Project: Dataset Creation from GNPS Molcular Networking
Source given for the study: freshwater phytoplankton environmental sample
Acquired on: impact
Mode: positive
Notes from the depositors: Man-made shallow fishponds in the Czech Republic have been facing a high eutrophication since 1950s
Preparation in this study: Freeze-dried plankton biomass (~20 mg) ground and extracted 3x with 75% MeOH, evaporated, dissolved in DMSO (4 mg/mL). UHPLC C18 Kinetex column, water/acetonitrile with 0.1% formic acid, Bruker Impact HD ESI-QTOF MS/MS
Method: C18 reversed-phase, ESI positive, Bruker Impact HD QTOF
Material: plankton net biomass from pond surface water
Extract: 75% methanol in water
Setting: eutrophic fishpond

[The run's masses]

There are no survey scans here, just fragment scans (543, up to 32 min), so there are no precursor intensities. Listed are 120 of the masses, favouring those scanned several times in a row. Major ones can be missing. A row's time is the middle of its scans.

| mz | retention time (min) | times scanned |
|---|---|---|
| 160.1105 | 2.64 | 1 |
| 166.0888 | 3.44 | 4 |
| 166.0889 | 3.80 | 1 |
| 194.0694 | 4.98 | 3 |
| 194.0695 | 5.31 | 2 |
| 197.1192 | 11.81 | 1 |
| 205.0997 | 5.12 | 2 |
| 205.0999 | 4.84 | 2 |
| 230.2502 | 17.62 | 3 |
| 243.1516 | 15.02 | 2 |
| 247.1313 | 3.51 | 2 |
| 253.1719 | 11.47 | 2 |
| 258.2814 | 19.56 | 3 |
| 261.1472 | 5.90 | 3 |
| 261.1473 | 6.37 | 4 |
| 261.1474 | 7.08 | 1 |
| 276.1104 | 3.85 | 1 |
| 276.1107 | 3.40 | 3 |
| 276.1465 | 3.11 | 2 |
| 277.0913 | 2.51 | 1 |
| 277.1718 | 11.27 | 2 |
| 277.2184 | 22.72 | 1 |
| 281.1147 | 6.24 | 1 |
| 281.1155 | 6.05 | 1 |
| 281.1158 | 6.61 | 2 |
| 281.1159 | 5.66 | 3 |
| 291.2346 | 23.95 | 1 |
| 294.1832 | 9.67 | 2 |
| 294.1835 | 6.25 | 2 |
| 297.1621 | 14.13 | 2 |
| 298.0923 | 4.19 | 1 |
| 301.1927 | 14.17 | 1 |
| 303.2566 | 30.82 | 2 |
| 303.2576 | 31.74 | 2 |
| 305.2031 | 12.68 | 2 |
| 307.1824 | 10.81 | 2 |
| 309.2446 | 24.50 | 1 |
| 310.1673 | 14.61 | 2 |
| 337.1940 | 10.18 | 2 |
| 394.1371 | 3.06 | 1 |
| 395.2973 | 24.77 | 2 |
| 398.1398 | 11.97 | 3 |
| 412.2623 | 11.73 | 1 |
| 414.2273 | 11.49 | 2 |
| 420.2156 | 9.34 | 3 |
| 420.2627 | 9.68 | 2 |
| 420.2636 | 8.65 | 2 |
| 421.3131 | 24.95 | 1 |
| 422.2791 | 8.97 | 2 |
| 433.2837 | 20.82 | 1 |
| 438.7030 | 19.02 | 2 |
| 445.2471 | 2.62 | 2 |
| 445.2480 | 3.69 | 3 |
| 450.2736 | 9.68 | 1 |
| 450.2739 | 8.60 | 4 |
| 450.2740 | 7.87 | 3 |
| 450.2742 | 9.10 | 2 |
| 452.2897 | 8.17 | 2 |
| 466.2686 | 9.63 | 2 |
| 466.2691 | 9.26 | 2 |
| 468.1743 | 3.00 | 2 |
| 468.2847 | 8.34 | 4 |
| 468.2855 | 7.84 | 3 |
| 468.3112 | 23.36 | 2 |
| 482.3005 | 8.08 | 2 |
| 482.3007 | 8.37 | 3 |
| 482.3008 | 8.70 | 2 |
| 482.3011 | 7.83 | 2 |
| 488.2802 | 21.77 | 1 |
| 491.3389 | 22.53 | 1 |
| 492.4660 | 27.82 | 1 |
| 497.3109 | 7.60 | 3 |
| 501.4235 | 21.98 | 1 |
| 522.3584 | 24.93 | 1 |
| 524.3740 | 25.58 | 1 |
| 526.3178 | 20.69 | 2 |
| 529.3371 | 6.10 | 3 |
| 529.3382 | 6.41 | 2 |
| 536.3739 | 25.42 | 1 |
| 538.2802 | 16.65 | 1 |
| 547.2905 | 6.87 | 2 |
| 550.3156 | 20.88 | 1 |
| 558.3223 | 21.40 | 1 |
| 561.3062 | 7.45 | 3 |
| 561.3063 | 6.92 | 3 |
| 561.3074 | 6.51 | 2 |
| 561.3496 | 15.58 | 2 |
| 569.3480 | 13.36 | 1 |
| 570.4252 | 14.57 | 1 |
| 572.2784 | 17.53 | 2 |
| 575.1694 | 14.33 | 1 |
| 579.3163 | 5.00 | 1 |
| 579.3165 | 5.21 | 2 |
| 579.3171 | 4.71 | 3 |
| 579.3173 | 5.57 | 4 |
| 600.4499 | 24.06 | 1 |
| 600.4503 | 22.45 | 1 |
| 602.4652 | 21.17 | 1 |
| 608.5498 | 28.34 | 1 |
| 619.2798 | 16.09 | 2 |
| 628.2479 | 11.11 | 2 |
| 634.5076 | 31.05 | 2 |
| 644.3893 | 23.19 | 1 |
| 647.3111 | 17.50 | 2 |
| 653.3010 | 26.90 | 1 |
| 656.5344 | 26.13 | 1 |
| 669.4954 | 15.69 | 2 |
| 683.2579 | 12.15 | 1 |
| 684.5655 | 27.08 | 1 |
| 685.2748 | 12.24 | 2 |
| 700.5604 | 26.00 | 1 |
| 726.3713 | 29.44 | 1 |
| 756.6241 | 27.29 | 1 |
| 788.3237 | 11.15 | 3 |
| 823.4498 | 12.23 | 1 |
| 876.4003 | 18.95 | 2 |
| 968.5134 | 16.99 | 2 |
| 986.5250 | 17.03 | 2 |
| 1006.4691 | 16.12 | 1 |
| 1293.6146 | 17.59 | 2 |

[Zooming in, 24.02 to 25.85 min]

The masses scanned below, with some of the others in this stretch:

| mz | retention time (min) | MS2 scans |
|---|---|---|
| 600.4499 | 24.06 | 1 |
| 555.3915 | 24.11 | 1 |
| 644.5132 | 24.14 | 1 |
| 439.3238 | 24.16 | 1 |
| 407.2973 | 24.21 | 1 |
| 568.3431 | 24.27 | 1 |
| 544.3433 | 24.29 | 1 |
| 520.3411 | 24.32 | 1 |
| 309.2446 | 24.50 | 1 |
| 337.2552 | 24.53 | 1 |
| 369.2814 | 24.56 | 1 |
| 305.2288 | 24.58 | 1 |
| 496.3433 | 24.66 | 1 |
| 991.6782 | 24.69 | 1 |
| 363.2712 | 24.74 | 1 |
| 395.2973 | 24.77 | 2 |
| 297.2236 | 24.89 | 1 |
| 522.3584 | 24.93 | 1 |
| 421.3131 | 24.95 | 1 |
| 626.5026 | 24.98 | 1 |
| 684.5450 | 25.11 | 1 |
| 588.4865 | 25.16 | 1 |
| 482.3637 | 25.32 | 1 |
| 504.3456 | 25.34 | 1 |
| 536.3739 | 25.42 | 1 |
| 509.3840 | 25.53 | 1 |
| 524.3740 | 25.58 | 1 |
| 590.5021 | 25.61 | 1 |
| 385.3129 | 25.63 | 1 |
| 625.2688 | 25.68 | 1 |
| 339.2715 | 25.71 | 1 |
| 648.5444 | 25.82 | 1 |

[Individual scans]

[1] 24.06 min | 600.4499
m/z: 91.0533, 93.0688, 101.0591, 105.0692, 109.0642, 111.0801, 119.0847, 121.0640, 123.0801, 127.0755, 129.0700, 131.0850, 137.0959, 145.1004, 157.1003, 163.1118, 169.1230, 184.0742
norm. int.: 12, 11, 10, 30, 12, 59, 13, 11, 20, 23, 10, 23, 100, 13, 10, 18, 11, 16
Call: Candidate ion formulas, none certain: C33H62NO8+, score 0.51. Assuming C33H62NO8+: peaks explained: 169.1230 C10H17O2+, 163.1118 C11H15O+, 157.1003 C12H13+, 145.1004 C11H13+, 137.0959 C9H13O+, 131.0850 C10H11+, 129.0700 C10H9+, 127.0755 C7H11O2+, 123.0801 C8H11O+, 121.0640 C8H9O+, 119.0847 C9H11+, 111.0801 C7H11O+, 109.0642 C7H9O+, 105.0692 C8H9+, 101.0591 C5H9O2+, 93.0688 C7H9+, 91.0533 C7H7+.

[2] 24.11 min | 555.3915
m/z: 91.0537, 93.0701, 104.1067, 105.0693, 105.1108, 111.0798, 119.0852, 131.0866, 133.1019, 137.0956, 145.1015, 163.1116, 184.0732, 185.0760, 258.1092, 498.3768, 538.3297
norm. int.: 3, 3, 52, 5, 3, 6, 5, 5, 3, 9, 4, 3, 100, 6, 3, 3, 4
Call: Fragments with one fitting formula: 105.0693 C8H9+, 104.1067 C5H14NO+.

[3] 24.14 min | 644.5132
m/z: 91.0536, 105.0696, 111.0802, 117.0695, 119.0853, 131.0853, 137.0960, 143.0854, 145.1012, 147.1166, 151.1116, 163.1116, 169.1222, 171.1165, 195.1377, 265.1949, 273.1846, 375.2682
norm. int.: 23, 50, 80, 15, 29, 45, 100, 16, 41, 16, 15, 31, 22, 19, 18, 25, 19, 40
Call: Candidate ion formulas, none certain: C36H70NO8+, score 0.56. Assuming C36H70NO8+: assigned product ions: 273.1846 C18H25O2+, 265.1949 C20H25+, 195.1377 C12H19O2+, 171.1165 C13H15+, 169.1222 C10H17O2+, 163.1116 C11H15O+, 151.1116 C10H15O+, 147.1166 C11H15+, 145.1012 C11H13+, 143.0854 C11H11+, 137.0960 C9H13O+, 131.0853 C10H11+, 119.0853 C9H11+, 117.0695 C9H9+, 111.0802 C7H11O+, 105.0696 C8H9+, 91.0536 C7H7+.

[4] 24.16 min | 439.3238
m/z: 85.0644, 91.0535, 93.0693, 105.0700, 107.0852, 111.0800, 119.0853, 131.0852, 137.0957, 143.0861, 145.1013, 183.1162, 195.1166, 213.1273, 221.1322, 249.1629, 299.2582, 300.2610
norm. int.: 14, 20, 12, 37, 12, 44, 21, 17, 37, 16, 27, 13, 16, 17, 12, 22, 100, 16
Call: Ion formula probably C29H43O3+.
Fragment ions:
- 299.2582 = C18H35O3+
- 249.1629 = C19H21+
- 221.1322 = C17H17+
- 213.1273 = C15H17O+
- 195.1166 = C15H15+
- 183.1162 = C14H15+
- 145.1013 = C11H13+
- 143.0861 = C11H11+
- 137.0957 = C9H13O+
- 131.0852 = C10H11+
- 119.0853 = C9H11+
- 111.0800 = C7H11O+
- 107.0852 = C8H11+
- 105.0700 = C8H9+
- 93.0693 = C7H9+
- 91.0535 = C7H7+
- 85.0644 = C5H9O+

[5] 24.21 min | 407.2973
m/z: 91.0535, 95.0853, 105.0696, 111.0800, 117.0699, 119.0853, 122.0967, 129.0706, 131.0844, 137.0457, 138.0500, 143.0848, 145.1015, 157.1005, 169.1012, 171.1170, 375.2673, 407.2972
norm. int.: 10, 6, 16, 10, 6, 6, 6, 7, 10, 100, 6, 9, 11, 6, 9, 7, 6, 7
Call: Fragments with one fitting formula: 171.1170 C13H15+, 169.1012 C13H13+, 157.1005 C12H13+, 145.1015 C11H13+, 143.0848 C11H11+, 129.0706 C10H9+, 122.0967 C8H12N+, 119.0853 C9H11+, 117.0699 C9H9+, 105.0696 C8H9+, 95.0853 C7H11+, 91.0535 C7H7+.

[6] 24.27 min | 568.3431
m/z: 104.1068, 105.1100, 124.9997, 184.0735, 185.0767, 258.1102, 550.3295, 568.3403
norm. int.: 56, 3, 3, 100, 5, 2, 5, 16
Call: lysophosphatidylcholine; LPC 22:6; C30H50NO7P; [M+H]+.
Fragment ions:
- 568.3403 = C30H51NO7P+ precursor
- 550.3295 = C30H49NO6P+ (H2O lost)
- 184.0735 = C5H15NO4P+
- 104.1068 = C5H14NO+

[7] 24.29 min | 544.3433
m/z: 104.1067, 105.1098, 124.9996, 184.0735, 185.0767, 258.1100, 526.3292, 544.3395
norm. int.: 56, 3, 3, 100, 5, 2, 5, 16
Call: Lipid: LPC 20:4 (C28H50NO7P, [M+H]+).
Fragment ions:
- 544.3395 = C28H51NO7P+ precursor
- 526.3292 = C28H49NO6P+ (H2O lost)
- 184.0735 = C5H15NO4P+
- 104.1067 = C5H14NO+

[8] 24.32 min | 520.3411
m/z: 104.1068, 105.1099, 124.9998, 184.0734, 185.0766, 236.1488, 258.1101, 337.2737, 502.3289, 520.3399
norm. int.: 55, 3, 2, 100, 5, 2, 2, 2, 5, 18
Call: lysophosphatidylcholine; LPC 18:2; C26H50NO7P; [M+H]+.
Fragment ions:
- 520.3399 = C26H51NO7P+ precursor
- 502.3289 = C26H49NO6P+ (H2O lost)
- 184.0734 = C5H15NO4P+
- 104.1068 = C5H14NO+

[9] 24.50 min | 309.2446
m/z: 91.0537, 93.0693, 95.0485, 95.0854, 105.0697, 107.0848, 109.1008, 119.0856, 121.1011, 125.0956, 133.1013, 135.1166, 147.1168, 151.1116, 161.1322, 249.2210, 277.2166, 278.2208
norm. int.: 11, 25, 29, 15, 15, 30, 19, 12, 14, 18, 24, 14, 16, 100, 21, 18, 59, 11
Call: Probably FA 18:3;O methyl ester, C19H32O3, as [M+H]+.
Fragment ions:
- 277.2166 = C18H29O2+ (CH4O lost)
- 249.2210 = C17H29O+ (C2H4O2 lost)
- 161.1322 = C12H17+
- 151.1116 = C10H15O+
- 147.1168 = C11H15+
- 135.1166 = C10H15+
- 133.1013 = C10H13+
- 125.0956 = C8H13O+
- 121.1011 = C9H13+
- 119.0856 = C9H11+
- 109.1008 = C8H13+
- 107.0848 = C8H11+
- 105.0697 = C8H9+
- 95.0854 = C7H11+
- 95.0485 = C6H7O+
- 93.0693 = C7H9+
- 91.0537 = C7H7+

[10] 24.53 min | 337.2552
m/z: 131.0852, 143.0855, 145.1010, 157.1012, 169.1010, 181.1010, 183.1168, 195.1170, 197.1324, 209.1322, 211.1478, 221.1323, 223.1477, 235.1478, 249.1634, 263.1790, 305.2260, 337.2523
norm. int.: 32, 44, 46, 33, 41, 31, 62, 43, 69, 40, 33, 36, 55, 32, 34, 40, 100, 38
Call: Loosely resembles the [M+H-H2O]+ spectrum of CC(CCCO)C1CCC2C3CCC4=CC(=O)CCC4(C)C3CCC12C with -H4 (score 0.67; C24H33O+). Candidate ion formulas, none certain: C24H33O+, score 0.80. Assuming C24H33O+: peaks explained: 305.2260 C23H29+, 263.1790 C20H23+, 249.1634 C19H21+, 235.1478 C18H19+, 223.1477 C17H19+, 221.1323 C17H17+, 211.1478 C16H19+, 209.1322 C16H17+, 197.1324 C15H17+, 195.1170 C15H15+, 183.1168 C14H15+, 181.1010 C14H13+, 169.1010 C13H13+, 157.1012 C12H13+, 145.1010 C11H13+, 143.0855 C11H11+, 131.0852 C10H11+. Losses from the precursor: CH4O to 305.2260.

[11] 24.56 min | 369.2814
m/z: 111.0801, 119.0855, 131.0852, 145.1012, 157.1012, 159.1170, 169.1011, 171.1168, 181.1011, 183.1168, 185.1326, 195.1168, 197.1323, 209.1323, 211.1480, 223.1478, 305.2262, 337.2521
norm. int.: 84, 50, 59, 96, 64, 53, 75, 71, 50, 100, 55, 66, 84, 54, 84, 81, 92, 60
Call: Ion formula probably C25H37O2+.
Fragment ions:
- 337.2521 = C24H33O+ (CH4O lost)
- 305.2262 = C23H29+
- 223.1478 = C17H19+
- 211.1480 = C16H19+
- 209.1323 = C16H17+
- 197.1323 = C15H17+
- 195.1168 = C15H15+
- 185.1326 = C14H17+
- 183.1168 = C14H15+
- 181.1011 = C14H13+
- 171.1168 = C13H15+
- 169.1011 = C13H13+
- 159.1170 = C12H15+
- 157.1012 = C12H13+
- 145.1012 = C11H13+
- 131.0852 = C10H11+
- 119.0855 = C9H11+
- 111.0801 = C7H11O+

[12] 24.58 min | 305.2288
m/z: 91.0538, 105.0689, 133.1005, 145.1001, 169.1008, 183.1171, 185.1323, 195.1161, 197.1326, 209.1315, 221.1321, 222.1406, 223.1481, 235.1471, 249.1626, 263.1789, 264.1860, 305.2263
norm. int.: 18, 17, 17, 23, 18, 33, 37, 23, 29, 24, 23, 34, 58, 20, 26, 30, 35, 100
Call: Candidate ion formulas, none certain: C23H29+, score 0.82. Assuming C23H29+: peaks explained: 263.1789 C20H23+, 249.1626 C19H21+, 235.1471 C18H19+, 223.1481 C17H19+, 221.1321 C17H17+, 209.1315 C16H17+, 197.1326 C15H17+, 195.1161 C15H15+, 185.1323 C14H17+, 183.1171 C14H15+, 169.1008 C13H13+, 145.1001 C11H13+, 133.1005 C10H13+, 105.0689 C8H9+, 91.0538 C7H7+. Losses from the precursor: C3H6 to 263.1789.

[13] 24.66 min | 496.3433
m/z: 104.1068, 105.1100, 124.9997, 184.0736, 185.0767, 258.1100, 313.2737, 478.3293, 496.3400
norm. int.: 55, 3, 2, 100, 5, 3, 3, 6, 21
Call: [M+H]+ of LPC 16:0, C24H50NO7P (rule-based lipid annotation).
Fragment ions:
- 496.3400 = C24H51NO7P+ precursor
- 478.3293 = C24H49NO6P+ (H2O lost)
- 184.0736 = C5H15NO4P+
- 104.1068 = C5H14NO+

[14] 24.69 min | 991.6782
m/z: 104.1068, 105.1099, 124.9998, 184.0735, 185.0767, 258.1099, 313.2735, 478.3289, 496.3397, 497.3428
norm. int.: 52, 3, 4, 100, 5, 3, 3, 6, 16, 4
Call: Appears at about the same time as scan 13, and together they fit one molecule, C24H50NO7P, as [M+H]+ there and [2M+H]+ here. That would make the ion C48H101N2O14P2+.
Fragment ions:
- 184.0735 = C5H15NO4P+
- 104.1068 = C5H14NO+

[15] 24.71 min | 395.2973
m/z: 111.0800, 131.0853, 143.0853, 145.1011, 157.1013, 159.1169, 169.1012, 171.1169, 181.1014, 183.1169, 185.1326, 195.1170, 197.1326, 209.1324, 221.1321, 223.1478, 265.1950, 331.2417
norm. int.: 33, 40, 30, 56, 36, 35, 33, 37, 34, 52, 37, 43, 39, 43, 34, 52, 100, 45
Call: Ion formula probably C27H39O2+.
Fragment ions:
- 331.2417 = C25H31+
- 265.1950 = C20H25+
- 223.1478 = C17H19+
- 221.1321 = C17H17+
- 209.1324 = C16H17+
- 197.1326 = C15H17+
- 195.1170 = C15H15+
- 185.1326 = C14H17+
- 183.1169 = C14H15+
- 181.1014 = C14H13+
- 171.1169 = C13H15+
- 169.1012 = C13H13+
- 159.1169 = C12H15+
- 157.1013 = C12H13+
- 145.1011 = C11H13+
- 143.0853 = C11H11+
- 131.0853 = C10H11+
- 111.0800 = C7H11O+

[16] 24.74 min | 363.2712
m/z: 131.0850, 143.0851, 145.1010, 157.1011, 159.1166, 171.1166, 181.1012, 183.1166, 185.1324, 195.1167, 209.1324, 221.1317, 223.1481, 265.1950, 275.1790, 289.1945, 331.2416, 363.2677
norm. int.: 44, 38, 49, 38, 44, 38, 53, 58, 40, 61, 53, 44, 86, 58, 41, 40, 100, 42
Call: Candidate ion formulas, none certain: C26H35O+, score 0.79. Assuming C26H35O+: fragment formulas: 331.2416 C25H31+, 289.1945 C22H25+, 275.1790 C21H23+, 265.1950 C20H25+, 223.1481 C17H19+, 221.1317 C17H17+, 209.1324 C16H17+, 195.1167 C15H15+, 185.1324 C14H17+, 183.1166 C14H15+, 181.1012 C14H13+, 171.1166 C13H15+, 159.1166 C12H15+, 157.1011 C12H13+, 145.1010 C11H13+, 143.0851 C11H11+, 131.0850 C10H11+. Losses from the precursor: CH4O to 331.2416.

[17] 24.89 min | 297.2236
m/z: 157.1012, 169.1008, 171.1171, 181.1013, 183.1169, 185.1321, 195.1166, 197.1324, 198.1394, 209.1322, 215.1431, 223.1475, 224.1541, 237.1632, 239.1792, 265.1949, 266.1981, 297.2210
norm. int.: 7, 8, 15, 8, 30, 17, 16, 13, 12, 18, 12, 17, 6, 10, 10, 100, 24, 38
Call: Composition C21H29O+; not identified further.
Fragment ions:
- 297.2210 = C21H29O+ precursor
- 265.1949 = C20H25+ (CH4O lost)
- 239.1792 = C18H23+ (C3H6O lost)
- 237.1632 = C18H21+ (C3H8O lost)
- 223.1475 = C17H19+ (C4H10O lost)
- 215.1431 = C15H19O+ (C6H10 lost)
- 209.1322 = C16H17+ (C5H12O lost)
- 198.1394 = C15H18+•
- 197.1324 = C15H17+
- 195.1166 = C15H15+
- 185.1321 = C14H17+
- 183.1169 = C14H15+
- 181.1013 = C14H13+
- 171.1171 = C13H15+
- 169.1008 = C13H13+
- 157.1012 = C12H13+

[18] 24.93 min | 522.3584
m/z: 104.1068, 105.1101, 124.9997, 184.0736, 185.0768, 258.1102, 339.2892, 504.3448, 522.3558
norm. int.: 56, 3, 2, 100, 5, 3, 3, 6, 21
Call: [M+H]+ of LPC 18:1, C26H52NO7P (rule-based lipid annotation). Double-bond position and branching are not determined.
Fragment ions:
- 522.3558 = C26H53NO7P+ precursor
- 504.3448 = C26H51NO6P+ (H2O lost)
- 184.0736 = C5H15NO4P+
- 104.1068 = C5H14NO+

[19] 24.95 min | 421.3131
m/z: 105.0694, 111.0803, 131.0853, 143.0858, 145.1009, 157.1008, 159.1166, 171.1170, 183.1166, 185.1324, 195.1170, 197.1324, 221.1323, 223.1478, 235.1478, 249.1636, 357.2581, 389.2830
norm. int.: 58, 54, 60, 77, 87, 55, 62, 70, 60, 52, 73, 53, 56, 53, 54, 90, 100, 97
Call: Ion formula probably C29H41O2+.
Fragment ions:
- 389.2830 = C28H37O+ (CH4O lost)
- 357.2581 = C27H33+
- 249.1636 = C19H21+
- 235.1478 = C18H19+
- 223.1478 = C17H19+
- 221.1323 = C17H17+
- 197.1324 = C15H17+
- 195.1170 = C15H15+
- 185.1324 = C14H17+
- 183.1166 = C14H15+
- 171.1170 = C13H15+
- 159.1166 = C12H15+
- 157.1008 = C12H13+
- 145.1009 = C11H13+
- 143.0858 = C11H11+
- 131.0853 = C10H11+
- 111.0803 = C7H11O+
- 105.0694 = C8H9+

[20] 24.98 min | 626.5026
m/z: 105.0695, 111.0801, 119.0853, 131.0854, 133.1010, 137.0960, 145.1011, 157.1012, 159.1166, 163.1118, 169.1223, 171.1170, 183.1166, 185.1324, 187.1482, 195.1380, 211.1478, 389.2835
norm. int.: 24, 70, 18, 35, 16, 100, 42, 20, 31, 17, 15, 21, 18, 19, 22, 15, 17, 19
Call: Candidate ion formulas, none certain: C36H68NO7+, score 0.62. Assuming C36H68NO7+: fragments: 211.1478 C16H19+, 195.1380 C12H19O2+, 187.1482 C14H19+, 185.1324 C14H17+, 183.1166 C14H15+, 171.1170 C13H15+, 169.1223 C10H17O2+, 163.1118 C11H15O+, 159.1166 C12H15+, 157.1012 C12H13+, 145.1011 C11H13+, 137.0960 C9H13O+, 133.1010 C10H13+, 131.0854 C10H11+, 119.0853 C9H11+, 111.0801 C7H11O+, 105.0695 C8H9+.

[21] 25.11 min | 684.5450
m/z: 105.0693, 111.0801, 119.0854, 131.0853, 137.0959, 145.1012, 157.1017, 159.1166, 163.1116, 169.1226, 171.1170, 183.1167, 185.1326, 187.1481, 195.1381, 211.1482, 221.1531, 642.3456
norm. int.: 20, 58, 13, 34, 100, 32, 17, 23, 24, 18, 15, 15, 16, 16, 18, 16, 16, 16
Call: Candidate ion formulas, none certain: C39H74NO8+, score 0.53. Assuming C39H74NO8+: peaks explained: 221.1531 C14H21O2+, 211.1482 C16H19+, 195.1381 C12H19O2+, 187.1481 C14H19+, 185.1326 C14H17+, 183.1167 C14H15+, 171.1170 C13H15+, 169.1226 C10H17O2+, 163.1116 C11H15O+, 159.1166 C12H15+, 157.1017 C12H13+, 145.1012 C11H13+, 137.0959 C9H13O+, 131.0853 C10H11+, 119.0854 C9H11+, 111.0801 C7H11O+, 105.0693 C8H9+.

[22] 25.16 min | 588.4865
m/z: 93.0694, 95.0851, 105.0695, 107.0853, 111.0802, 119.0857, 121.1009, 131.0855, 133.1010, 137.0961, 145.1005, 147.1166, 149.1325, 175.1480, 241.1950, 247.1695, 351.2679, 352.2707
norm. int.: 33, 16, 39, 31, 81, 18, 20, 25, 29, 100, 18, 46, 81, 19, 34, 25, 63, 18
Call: Candidate ion formulas, none certain: C33H66NO7+, score 0.73. Assuming C33H66NO7+: fragments: 247.1695 C16H23O2+, 241.1950 C18H25+, 175.1480 C13H19+, 149.1325 C11H17+, 147.1166 C11H15+, 145.1005 C11H13+, 137.0961 C9H13O+, 133.1010 C10H13+, 131.0855 C10H11+, 121.1009 C9H13+, 119.0857 C9H11+, 111.0802 C7H11O+, 107.0853 C8H11+, 105.0695 C8H9+, 95.0851 C7H11+, 93.0694 C7H9+.

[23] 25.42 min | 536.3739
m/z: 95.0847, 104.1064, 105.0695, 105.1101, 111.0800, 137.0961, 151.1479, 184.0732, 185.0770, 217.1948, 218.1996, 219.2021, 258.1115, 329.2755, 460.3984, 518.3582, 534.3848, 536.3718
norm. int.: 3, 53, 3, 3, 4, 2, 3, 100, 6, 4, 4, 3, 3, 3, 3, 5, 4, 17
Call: Level 3: LPC 19:1 | C27H54NO7P | [M+H]+. The chain is known only by its carbons and double bonds.
Fragment ions:
- 536.3718 = C27H55NO7P+ precursor
- 518.3582 = C27H53NO6P+ (H2O lost)
- 217.1948 = C16H25+
- 184.0732 = C5H15NO4P+
- 104.1064 = C5H14NO+

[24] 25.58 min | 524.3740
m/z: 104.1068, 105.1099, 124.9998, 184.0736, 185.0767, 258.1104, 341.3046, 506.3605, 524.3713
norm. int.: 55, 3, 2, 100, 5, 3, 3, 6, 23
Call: LPC 18:0, C26H54NO7P, [M+H]+; lysophosphatidylcholine by its class-specific fragments.
Fragment ions:
- 524.3713 = C26H55NO7P+ precursor
- 506.3605 = C26H53NO6P+ (H2O lost)
- 184.0736 = C5H15NO4P+
- 104.1068 = C5H14NO+

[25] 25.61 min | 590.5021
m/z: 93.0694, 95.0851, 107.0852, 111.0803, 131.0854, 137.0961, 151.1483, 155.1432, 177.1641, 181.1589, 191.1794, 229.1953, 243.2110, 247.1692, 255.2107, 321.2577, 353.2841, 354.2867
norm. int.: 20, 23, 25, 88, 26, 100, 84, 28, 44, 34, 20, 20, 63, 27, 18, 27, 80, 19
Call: Candidate ion formulas, none certain: C33H68NO7+, score 0.77. Assuming C33H68NO7+: peaks explained: 321.2577 C24H33+, 255.2107 C19H27+, 247.1692 C16H23O2+, 243.2110 C18H27+, 229.1953 C17H25+, 191.1794 C14H23+, 181.1589 C12H21O+, 177.1641 C13H21+, 155.1432 C10H19O+, 151.1483 C11H19+, 137.0961 C9H13O+, 131.0854 C10H11+, 111.0803 C7H11O+, 107.0852 C8H11+, 95.0851 C7H11+, 93.0694 C7H9+.

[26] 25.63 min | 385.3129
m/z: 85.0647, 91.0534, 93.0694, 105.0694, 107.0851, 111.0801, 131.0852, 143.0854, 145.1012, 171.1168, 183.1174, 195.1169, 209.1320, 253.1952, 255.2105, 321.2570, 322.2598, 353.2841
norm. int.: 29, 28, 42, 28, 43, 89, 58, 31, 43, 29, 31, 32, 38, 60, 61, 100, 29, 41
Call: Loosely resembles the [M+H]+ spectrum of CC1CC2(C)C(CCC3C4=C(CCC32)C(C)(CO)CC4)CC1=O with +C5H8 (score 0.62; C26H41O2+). Candidate ion formulas, none certain: C26H41O2+, score 0.66. Assuming C26H41O2+: fragment formulas: 353.2841 C25H37O+, 321.2570 C24H33+, 255.2105 C19H27+, 253.1952 C19H25+, 209.1320 C16H17+, 195.1169 C15H15+, 183.1174 C14H15+, 171.1168 C13H15+, 145.1012 C11H13+, 143.0854 C11H11+, 131.0852 C10H11+, 111.0801 C7H11O+, 107.0851 C8H11+, 105.0694 C8H9+, 93.0694 C7H9+, 91.0534 C7H7+, 85.0647 C5H9O+. Losses from the precursor: CH4O to 353.2841.

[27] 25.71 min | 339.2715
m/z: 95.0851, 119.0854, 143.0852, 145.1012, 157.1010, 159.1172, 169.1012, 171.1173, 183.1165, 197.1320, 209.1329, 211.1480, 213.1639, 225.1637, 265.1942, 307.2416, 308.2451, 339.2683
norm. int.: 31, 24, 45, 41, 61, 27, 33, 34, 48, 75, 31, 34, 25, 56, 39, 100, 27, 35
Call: Formula only (level 4): ion C24H35O+; adduct uncertain.
Fragment ions:
- 339.2683 = C24H35O+ precursor
- 307.2416 = C23H31+ (CH4O lost)
- 265.1942 = C20H25+ (C4H10O lost)
- 225.1637 = C17H21+
- 213.1639 = C16H21+
- 211.1480 = C16H19+
- 209.1329 = C16H17+
- 197.1320 = C15H17+
- 183.1165 = C14H15+
- 171.1173 = C13H15+
- 169.1012 = C13H13+
- 159.1172 = C12H15+
- 157.1010 = C12H13+
- 145.1012 = C11H13+
- 143.0852 = C11H11+
- 119.0854 = C9H11+
- 95.0851 = C7H11+

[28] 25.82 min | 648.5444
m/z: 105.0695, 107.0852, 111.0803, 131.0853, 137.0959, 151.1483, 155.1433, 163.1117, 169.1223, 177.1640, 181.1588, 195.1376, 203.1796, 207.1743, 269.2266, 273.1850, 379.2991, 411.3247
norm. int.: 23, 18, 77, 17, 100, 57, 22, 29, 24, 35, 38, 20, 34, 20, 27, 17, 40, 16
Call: Fragments with one fitting formula: 155.1433 C10H19O+, 151.1483 C11H19+, 131.0853 C10H11+, 107.0852 C8H11+, 105.0695 C8H9+.

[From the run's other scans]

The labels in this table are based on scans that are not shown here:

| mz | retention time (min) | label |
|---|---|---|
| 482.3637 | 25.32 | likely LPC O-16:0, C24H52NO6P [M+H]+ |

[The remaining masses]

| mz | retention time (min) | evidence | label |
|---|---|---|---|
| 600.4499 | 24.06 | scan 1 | unlabelled |
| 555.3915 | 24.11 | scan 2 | unlabelled |
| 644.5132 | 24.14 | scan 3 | unlabelled |
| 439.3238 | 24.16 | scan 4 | tentatively C29H43O3+ |
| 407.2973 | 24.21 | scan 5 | unlabelled |
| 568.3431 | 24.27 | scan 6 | LPC 22:6, C30H50NO7P [M+H]+ |
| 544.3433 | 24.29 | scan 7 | LPC 20:4, C28H50NO7P [M+H]+ |
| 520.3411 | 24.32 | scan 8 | LPC 18:2, C26H50NO7P [M+H]+ |
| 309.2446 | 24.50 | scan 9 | likely FA 18:3;O methyl ester, C19H32O3 [M+H]+ |
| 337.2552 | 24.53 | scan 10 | unlabelled |
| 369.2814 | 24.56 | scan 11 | tentatively C25H37O2+ |
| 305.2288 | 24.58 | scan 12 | unlabelled |
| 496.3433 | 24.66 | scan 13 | LPC 16:0, C24H50NO7P [M+H]+ |
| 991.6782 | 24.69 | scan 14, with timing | probably [2M+H]+ of the molecule that gives 496.3433 (LPC 16:0) |
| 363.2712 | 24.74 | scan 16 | unlabelled |
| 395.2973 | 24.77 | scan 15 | tentatively C27H39O2+ |
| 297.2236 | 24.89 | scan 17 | C21H29O+ |
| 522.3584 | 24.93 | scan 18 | LPC 18:1, C26H52NO7P [M+H]+ |
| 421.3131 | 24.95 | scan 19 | tentatively C29H41O2+ |
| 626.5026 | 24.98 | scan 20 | unlabelled |
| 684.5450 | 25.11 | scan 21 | unlabelled |
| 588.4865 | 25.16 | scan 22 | unlabelled |
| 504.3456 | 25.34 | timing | probably [M+Na]+ of the molecule that gives 482.3637 (likely LPC O-16:0) |
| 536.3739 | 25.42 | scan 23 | LPC 19:1, C27H54NO7P [M+H]+ |
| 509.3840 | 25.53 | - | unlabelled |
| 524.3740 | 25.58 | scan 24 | LPC 18:0, C26H54NO7P [M+H]+ |
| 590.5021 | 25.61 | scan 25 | unlabelled |
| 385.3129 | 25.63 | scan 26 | unlabelled |
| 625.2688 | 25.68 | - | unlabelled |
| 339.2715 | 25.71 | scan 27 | C24H35O+ |
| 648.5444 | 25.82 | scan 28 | unlabelled |

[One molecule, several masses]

- At 24.66 min, 2 masses probably come from one molecule, LPC 16:0 (C24H50NO7P): 496.3433 [M+H]+ and 991.6782 [2M+H]+.
- At 25.32 min, 2 masses probably come from one molecule, likely LPC O-16:0 (C24H52NO6P): 482.3637 [M+H]+ and 504.3456 [M+Na]+.